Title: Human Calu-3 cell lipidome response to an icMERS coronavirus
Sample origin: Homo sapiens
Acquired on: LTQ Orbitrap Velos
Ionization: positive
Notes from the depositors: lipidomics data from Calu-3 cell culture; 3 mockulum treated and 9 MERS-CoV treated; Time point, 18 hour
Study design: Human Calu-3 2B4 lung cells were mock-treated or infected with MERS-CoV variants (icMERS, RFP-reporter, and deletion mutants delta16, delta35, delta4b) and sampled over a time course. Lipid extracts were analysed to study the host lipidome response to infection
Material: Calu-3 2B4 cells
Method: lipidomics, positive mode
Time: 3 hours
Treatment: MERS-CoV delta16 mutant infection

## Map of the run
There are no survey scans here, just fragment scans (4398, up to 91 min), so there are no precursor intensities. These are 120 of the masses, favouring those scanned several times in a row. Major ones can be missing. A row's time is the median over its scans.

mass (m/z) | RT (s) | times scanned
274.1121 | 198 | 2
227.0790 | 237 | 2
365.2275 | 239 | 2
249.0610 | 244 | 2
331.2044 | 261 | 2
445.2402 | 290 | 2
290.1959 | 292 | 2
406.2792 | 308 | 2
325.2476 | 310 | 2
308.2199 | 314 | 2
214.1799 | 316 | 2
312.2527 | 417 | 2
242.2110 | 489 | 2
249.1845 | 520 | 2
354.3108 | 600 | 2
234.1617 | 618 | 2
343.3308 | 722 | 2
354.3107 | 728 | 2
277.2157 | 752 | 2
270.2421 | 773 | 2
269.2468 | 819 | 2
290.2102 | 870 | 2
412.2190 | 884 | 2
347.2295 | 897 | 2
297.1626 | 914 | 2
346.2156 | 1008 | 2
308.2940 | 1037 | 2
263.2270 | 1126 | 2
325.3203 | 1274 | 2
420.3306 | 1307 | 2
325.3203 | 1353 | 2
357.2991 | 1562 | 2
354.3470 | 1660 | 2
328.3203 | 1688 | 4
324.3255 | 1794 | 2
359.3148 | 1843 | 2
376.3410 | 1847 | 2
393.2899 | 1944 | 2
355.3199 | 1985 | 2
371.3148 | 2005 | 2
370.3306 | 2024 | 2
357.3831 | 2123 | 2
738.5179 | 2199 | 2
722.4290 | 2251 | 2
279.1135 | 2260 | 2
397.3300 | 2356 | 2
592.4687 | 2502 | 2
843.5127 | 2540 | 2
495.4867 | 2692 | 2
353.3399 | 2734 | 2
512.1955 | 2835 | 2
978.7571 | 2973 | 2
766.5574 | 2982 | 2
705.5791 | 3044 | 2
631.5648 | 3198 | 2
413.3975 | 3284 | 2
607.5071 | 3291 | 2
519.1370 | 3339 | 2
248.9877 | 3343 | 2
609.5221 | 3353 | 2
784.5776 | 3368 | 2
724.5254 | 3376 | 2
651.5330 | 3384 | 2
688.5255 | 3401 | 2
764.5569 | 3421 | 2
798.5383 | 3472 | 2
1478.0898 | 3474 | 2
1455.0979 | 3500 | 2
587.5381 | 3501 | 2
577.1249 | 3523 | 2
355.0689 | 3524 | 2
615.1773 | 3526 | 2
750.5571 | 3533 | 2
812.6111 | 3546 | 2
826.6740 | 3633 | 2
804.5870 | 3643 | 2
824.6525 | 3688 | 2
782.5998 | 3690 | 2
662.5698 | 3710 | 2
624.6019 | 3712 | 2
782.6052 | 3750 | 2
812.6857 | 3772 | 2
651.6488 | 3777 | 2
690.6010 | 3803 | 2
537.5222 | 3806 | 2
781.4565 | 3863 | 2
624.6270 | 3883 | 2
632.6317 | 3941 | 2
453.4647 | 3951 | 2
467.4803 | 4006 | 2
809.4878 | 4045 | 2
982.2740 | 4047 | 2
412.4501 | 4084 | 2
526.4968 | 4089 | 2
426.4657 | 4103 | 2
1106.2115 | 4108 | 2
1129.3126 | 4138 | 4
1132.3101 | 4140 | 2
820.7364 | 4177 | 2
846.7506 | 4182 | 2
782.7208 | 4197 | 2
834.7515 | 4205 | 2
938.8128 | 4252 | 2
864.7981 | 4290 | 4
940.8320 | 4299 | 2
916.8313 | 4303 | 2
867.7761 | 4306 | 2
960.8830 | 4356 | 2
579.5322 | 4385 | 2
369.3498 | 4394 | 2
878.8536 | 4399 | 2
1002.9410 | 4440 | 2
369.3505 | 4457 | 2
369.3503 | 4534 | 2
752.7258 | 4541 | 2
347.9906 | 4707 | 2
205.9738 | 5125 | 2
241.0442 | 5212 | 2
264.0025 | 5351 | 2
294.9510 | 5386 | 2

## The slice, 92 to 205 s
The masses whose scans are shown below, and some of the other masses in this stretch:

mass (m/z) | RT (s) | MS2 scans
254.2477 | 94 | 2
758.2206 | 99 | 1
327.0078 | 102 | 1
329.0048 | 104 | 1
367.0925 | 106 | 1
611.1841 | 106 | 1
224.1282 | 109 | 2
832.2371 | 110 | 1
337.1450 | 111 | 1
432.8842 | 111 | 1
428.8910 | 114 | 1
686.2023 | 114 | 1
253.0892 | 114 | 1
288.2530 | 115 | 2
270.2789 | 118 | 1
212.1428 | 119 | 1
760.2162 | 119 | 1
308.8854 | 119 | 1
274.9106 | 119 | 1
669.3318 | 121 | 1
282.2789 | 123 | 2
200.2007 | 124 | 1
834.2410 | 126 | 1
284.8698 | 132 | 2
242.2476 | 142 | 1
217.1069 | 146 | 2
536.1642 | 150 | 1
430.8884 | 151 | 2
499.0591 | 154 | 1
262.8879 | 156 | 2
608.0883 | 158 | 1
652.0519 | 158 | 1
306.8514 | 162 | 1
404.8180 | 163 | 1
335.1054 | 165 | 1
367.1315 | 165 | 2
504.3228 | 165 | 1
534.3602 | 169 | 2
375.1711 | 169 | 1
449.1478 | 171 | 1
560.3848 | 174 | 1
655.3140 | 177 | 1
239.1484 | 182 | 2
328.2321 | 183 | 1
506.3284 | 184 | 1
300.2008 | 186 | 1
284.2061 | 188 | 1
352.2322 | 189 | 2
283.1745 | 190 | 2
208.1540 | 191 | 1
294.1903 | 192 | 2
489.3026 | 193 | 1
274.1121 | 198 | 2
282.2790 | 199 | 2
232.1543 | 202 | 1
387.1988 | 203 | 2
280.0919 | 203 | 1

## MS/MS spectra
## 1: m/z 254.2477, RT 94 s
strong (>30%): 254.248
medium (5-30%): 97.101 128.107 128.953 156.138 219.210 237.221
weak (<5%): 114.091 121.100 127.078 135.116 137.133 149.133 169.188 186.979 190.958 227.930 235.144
Ion formula C16H32NO+; adduct and structure open. Confidence 0.97.
Peak assignments: 97.101 C7H13+ | 114.091 C6H12NO+ | 121.100 C9H13+ | 128.107 C7H14NO+ | 135.116 C10H15+ | 156.138 C9H18NO+ (C7H14 lost) | 219.210 C16H27+ (H2O + NH3 lost) | 237.221 C16H29O+ (NH3 lost) | 254.248 C16H32NO+ precursor

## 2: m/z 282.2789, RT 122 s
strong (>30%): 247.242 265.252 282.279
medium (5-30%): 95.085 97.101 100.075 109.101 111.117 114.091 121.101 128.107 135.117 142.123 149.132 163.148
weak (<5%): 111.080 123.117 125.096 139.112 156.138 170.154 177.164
[M+H]+ of FA 18:1 amide, C18H35NO; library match, given at the level the spectrum supports. Compound class: fatty acid amide.
Peak assignments: 95.085 C7H11+ | 97.101 C7H13+ | 100.075 C5H10NO+ | 109.101 C8H13+ | 111.080 C7H11O+ | 111.117 C8H15+ | 114.091 C6H12NO+ | 121.101 C9H13+ | 123.117 C9H15+ | 125.096 C8H13O+ | 128.107 C7H14NO+ | 135.117 C10H15+ | 139.112 C9H15O+ | 142.123 C8H16NO+ | 149.132 C11H17+ | 156.138 C9H18NO+ | 170.154 C10H20NO+ | 247.242 C18H31+ (H2O + NH3 lost) | 265.252 C18H33O+ (NH3 lost) | 282.279 C18H36NO+ precursor

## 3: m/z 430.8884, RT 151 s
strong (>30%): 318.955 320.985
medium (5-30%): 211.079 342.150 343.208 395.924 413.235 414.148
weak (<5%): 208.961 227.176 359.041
Likely inorganic or metal-containing ion. This scan alone may not settle the call. Confidence 0.78.

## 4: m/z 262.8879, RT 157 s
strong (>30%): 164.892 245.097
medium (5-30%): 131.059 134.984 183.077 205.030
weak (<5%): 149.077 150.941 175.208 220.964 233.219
Likely inorganic or metal-containing ion. This scan alone may not settle the call. Confidence 0.78.

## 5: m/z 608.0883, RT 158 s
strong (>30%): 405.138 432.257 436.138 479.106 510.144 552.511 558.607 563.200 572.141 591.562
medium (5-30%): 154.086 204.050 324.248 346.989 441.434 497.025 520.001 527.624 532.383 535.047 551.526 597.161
Best ion formula, uncertain: C17H28N3O17P2+. This scan alone may not settle the call. Much of the strong signal is not assigned to this ion.

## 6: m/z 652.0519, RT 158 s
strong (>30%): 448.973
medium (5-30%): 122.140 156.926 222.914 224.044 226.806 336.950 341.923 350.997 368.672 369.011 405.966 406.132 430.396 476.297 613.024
Likely inorganic or metal-containing ion. Confidence 0.80.

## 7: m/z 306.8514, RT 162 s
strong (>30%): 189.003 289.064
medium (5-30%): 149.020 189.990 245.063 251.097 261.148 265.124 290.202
Likely inorganic or metal-containing ion. This scan alone may not settle the call. Confidence 0.74.

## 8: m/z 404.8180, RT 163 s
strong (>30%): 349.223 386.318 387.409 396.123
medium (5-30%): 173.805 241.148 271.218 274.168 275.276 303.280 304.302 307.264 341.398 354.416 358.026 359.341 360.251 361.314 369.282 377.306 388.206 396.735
Likely inorganic or metal-containing ion. This scan alone may not settle the call. Confidence 0.78.

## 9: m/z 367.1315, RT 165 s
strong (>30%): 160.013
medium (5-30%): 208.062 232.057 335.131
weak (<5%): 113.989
Ion formula C17H23N2O5S+; adduct and structure open. This scan alone may not settle the call. Much of the strong signal is not assigned to this ion.

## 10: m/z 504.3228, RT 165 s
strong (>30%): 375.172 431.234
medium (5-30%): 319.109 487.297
Best ion formula, uncertain: C29H47NO4P+. Confidence 0.59.
Structure candidates for C29H43O4P [M+NH4]+, most likely first: CC(C)(C)c1cc2c(c(C(C)(C)C)c1)OP(=O)(O)Oc1c(cc(C(C)(C)C)cc1C(C)(C)C)C2, p=47% | something else, p=53%
Peak assignments: 319.109 C17H20O4P+ | 375.172 C21H28O4P+ | 431.234 C25H36O4P+ (C4H11N lost) | 487.297 C29H44O4P+ (NH3 lost)

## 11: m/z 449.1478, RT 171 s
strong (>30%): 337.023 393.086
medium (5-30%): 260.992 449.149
Best ion formula, uncertain: C19H31O8P2+. This scan alone may not settle the call. Confidence 0.71.
Structure candidates for C19H30O8P2 [M+H]+, most likely first: CC(C)(C)c1ccc(OP2(=O)OCC3(COP(=O)(O)OC3)CO2)c(C(C)(C)C)c1, p=32% | something else, p=68%
Peak assignments: 260.992 C5H11O8P2+ | 337.023 C11H15O8P2+ | 393.086 C15H23O8P2+ (C4H8 lost) | 449.149 C19H31O8P2+ precursor

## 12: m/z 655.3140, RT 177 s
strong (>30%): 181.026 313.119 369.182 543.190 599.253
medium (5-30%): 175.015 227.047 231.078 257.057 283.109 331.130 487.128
Mass differences fit C4H8 to 599.253. Formula candidates: C40H44N2NaO5+ 0.20.

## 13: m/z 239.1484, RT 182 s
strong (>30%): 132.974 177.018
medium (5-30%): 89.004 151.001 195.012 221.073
Ion formula C10H23O6+; adduct and structure open. This scan alone may not settle the call. Much of the strong signal is not assigned to this ion.

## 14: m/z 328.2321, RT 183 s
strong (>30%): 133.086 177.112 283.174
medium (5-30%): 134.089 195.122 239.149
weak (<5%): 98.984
Likely formula C14H30O7 ([M+NH4]+, ion C14H34NO7+). Confidence 0.81. Class: Organooxygen compounds.
Structure candidates for C14H30O7 [M+NH4]+, most likely first: CCOCCOCCOCCOCCOCCOCCO, p=47% | something else, p=53%
Peak assignments: 133.086 C6H13O3+ | 177.112 C8H17O4+ | 195.122 C8H19O5+ | 239.149 C10H23O6+ (C4H11NO lost) | 283.174 C12H27O7+ (C2H7N lost)

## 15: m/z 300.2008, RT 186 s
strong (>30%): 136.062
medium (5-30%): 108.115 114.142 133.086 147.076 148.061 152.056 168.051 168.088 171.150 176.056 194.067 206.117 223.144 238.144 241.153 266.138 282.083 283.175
Ion formula C12H30NO7+; adduct and structure open. This scan alone may not settle the call.

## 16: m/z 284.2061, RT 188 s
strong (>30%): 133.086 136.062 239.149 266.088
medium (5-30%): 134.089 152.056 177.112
Best ion formula, uncertain: C12H30NO6+.

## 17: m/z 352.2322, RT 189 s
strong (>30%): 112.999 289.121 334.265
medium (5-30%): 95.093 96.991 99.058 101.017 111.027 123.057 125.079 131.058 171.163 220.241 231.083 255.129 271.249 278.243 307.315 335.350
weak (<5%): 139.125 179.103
Ion formula C16H34NO7+; adduct and structure open. This scan alone may not settle the call. Much of the strong signal is not assigned to this ion.

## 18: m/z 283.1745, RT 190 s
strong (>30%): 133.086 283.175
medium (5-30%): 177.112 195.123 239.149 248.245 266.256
Best structure, with high confidence: Hexaethylene glycol, OCCOCCOCCOCCOCCOCCO (C12H26O7, [M+H]+). Confidence 0.96. Class: Organooxygen compounds.
Structure candidates for C12H26O7 [M+H]+, most likely first: Hexaethylene glycol, OCCOCCOCCOCCOCCOCCO, p=96% | something else, p=4%
Peak assignments: 133.086 C6H13O3+ | 177.112 C8H17O4+ | 195.123 C8H19O5+ (C4H8O2 lost) | 239.149 C10H23O6+ (C2H4O lost) | 283.175 C12H27O7+ precursor

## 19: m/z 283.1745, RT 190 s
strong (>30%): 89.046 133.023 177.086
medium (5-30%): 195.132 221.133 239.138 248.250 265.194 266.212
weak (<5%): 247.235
Ion formula C12H27O7+; adduct and structure open. This scan alone may not settle the call. Much of the strong signal is not assigned to this ion.

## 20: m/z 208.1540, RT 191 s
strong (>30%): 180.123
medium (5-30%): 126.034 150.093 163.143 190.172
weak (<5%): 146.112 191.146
Best ion formula, uncertain: C9H22NO4+. Confidence 0.55.
Peak assignments: 180.123 C7H18NO4+ (C2H4 lost)

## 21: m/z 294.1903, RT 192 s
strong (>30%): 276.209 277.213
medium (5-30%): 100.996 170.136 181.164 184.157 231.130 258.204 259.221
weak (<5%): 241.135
Best ion formula, uncertain: C13H28NO6+. This scan alone may not settle the call. Much of the strong signal is not assigned to this ion.

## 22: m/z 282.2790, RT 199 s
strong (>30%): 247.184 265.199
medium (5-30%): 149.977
Ion formula C18H36NO+; adduct and structure open. This scan alone may not settle the call. Much of the strong signal is not assigned to this ion.

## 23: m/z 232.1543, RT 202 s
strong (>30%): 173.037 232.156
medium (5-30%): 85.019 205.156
Best ion formula, uncertain: C11H22NO4+. This scan alone may not settle the call. Much of the strong signal is not assigned to this ion.

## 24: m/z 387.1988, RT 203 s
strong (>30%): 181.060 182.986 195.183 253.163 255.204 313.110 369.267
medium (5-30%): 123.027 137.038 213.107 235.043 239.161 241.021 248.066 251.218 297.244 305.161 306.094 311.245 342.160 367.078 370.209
Best ion formula, uncertain: C17H32NaO8+. This scan alone may not settle the call. Much of the strong signal is not assigned to this ion.

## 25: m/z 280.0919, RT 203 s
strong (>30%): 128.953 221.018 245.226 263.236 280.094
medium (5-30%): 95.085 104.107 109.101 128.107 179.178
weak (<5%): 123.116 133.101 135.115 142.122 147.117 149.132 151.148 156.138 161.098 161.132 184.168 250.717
Mass differences fit C3H9N to 221.018. By mass alone: 128.107 C7H14NO+, 123.116 C9H15+, 109.101 C8H13+, 95.085 C7H11+.

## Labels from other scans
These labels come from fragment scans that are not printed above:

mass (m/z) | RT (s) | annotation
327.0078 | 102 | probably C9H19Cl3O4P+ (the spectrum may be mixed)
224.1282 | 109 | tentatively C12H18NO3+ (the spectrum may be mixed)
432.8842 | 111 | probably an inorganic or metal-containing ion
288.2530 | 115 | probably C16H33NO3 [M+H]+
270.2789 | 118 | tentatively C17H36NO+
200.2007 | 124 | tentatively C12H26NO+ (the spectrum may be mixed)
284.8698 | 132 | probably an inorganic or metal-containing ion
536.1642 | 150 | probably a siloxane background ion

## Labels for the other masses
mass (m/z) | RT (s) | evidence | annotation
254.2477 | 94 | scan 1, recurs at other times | C16H32NO+ (perhaps background, or a peak's tail)
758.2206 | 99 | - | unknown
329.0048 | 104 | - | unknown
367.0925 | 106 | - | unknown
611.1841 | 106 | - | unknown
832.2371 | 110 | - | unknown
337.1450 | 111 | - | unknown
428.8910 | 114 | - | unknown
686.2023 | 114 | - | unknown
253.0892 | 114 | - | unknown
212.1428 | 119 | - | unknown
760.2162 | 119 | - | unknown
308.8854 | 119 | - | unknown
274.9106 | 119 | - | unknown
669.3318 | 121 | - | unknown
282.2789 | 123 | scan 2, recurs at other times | putatively FA 18:1 amide, C18H35NO [M+H]+, usually a lab contaminant (perhaps background, or a peak's tail)
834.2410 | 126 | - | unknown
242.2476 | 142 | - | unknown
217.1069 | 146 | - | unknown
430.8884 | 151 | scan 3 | probably an inorganic or metal-containing ion
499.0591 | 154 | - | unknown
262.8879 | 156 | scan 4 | probably an inorganic or metal-containing ion
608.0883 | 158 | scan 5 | tentatively C17H28N3O17P2+ (the spectrum may be mixed)
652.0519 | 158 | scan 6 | probably an inorganic or metal-containing ion
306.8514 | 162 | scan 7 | probably an inorganic or metal-containing ion
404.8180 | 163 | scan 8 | probably an inorganic or metal-containing ion
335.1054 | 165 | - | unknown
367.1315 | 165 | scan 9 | probably C17H23N2O5S+ (the spectrum may be mixed)
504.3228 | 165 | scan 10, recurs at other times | tentatively C29H47NO4P+ (perhaps background, or a peak's tail)
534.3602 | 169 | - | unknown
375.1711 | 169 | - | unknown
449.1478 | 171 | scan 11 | tentatively C19H31O8P2+
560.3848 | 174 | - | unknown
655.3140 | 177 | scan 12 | unknown
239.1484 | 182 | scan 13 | probably C10H23O6+ (the spectrum may be mixed)
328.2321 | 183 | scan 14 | probably C14H30O7 [M+NH4]+
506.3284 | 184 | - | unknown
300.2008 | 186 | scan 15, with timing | probably [M+NH4]+ of the molecule that gives 283.1745 (Hexaethylene glycol), usually a lab contaminant
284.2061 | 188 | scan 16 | tentatively C12H30NO6+
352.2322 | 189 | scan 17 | probably C16H34NO7+ (the spectrum may be mixed)
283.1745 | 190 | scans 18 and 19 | Hexaethylene glycol, C12H26O7 [M+H]+, usually a lab contaminant
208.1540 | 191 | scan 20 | tentatively C9H22NO4+
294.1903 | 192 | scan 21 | tentatively C13H28NO6+ (the spectrum may be mixed)
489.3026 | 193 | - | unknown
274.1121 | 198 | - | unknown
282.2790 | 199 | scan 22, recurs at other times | probably C18H36NO+ (the spectrum may be mixed) (perhaps background, or a peak's tail)
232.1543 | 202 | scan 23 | tentatively C11H22NO4+ (the spectrum may be mixed)
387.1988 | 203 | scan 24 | tentatively C17H32NaO8+ (the spectrum may be mixed)
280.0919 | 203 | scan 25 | unknown

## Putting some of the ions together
- At 190 s, 2 masses probably come from one molecule, Hexaethylene glycol (C12H26O7), usually a lab contaminant: 283.1745 [M+H]+ and 300.2008 [M+NH4]+.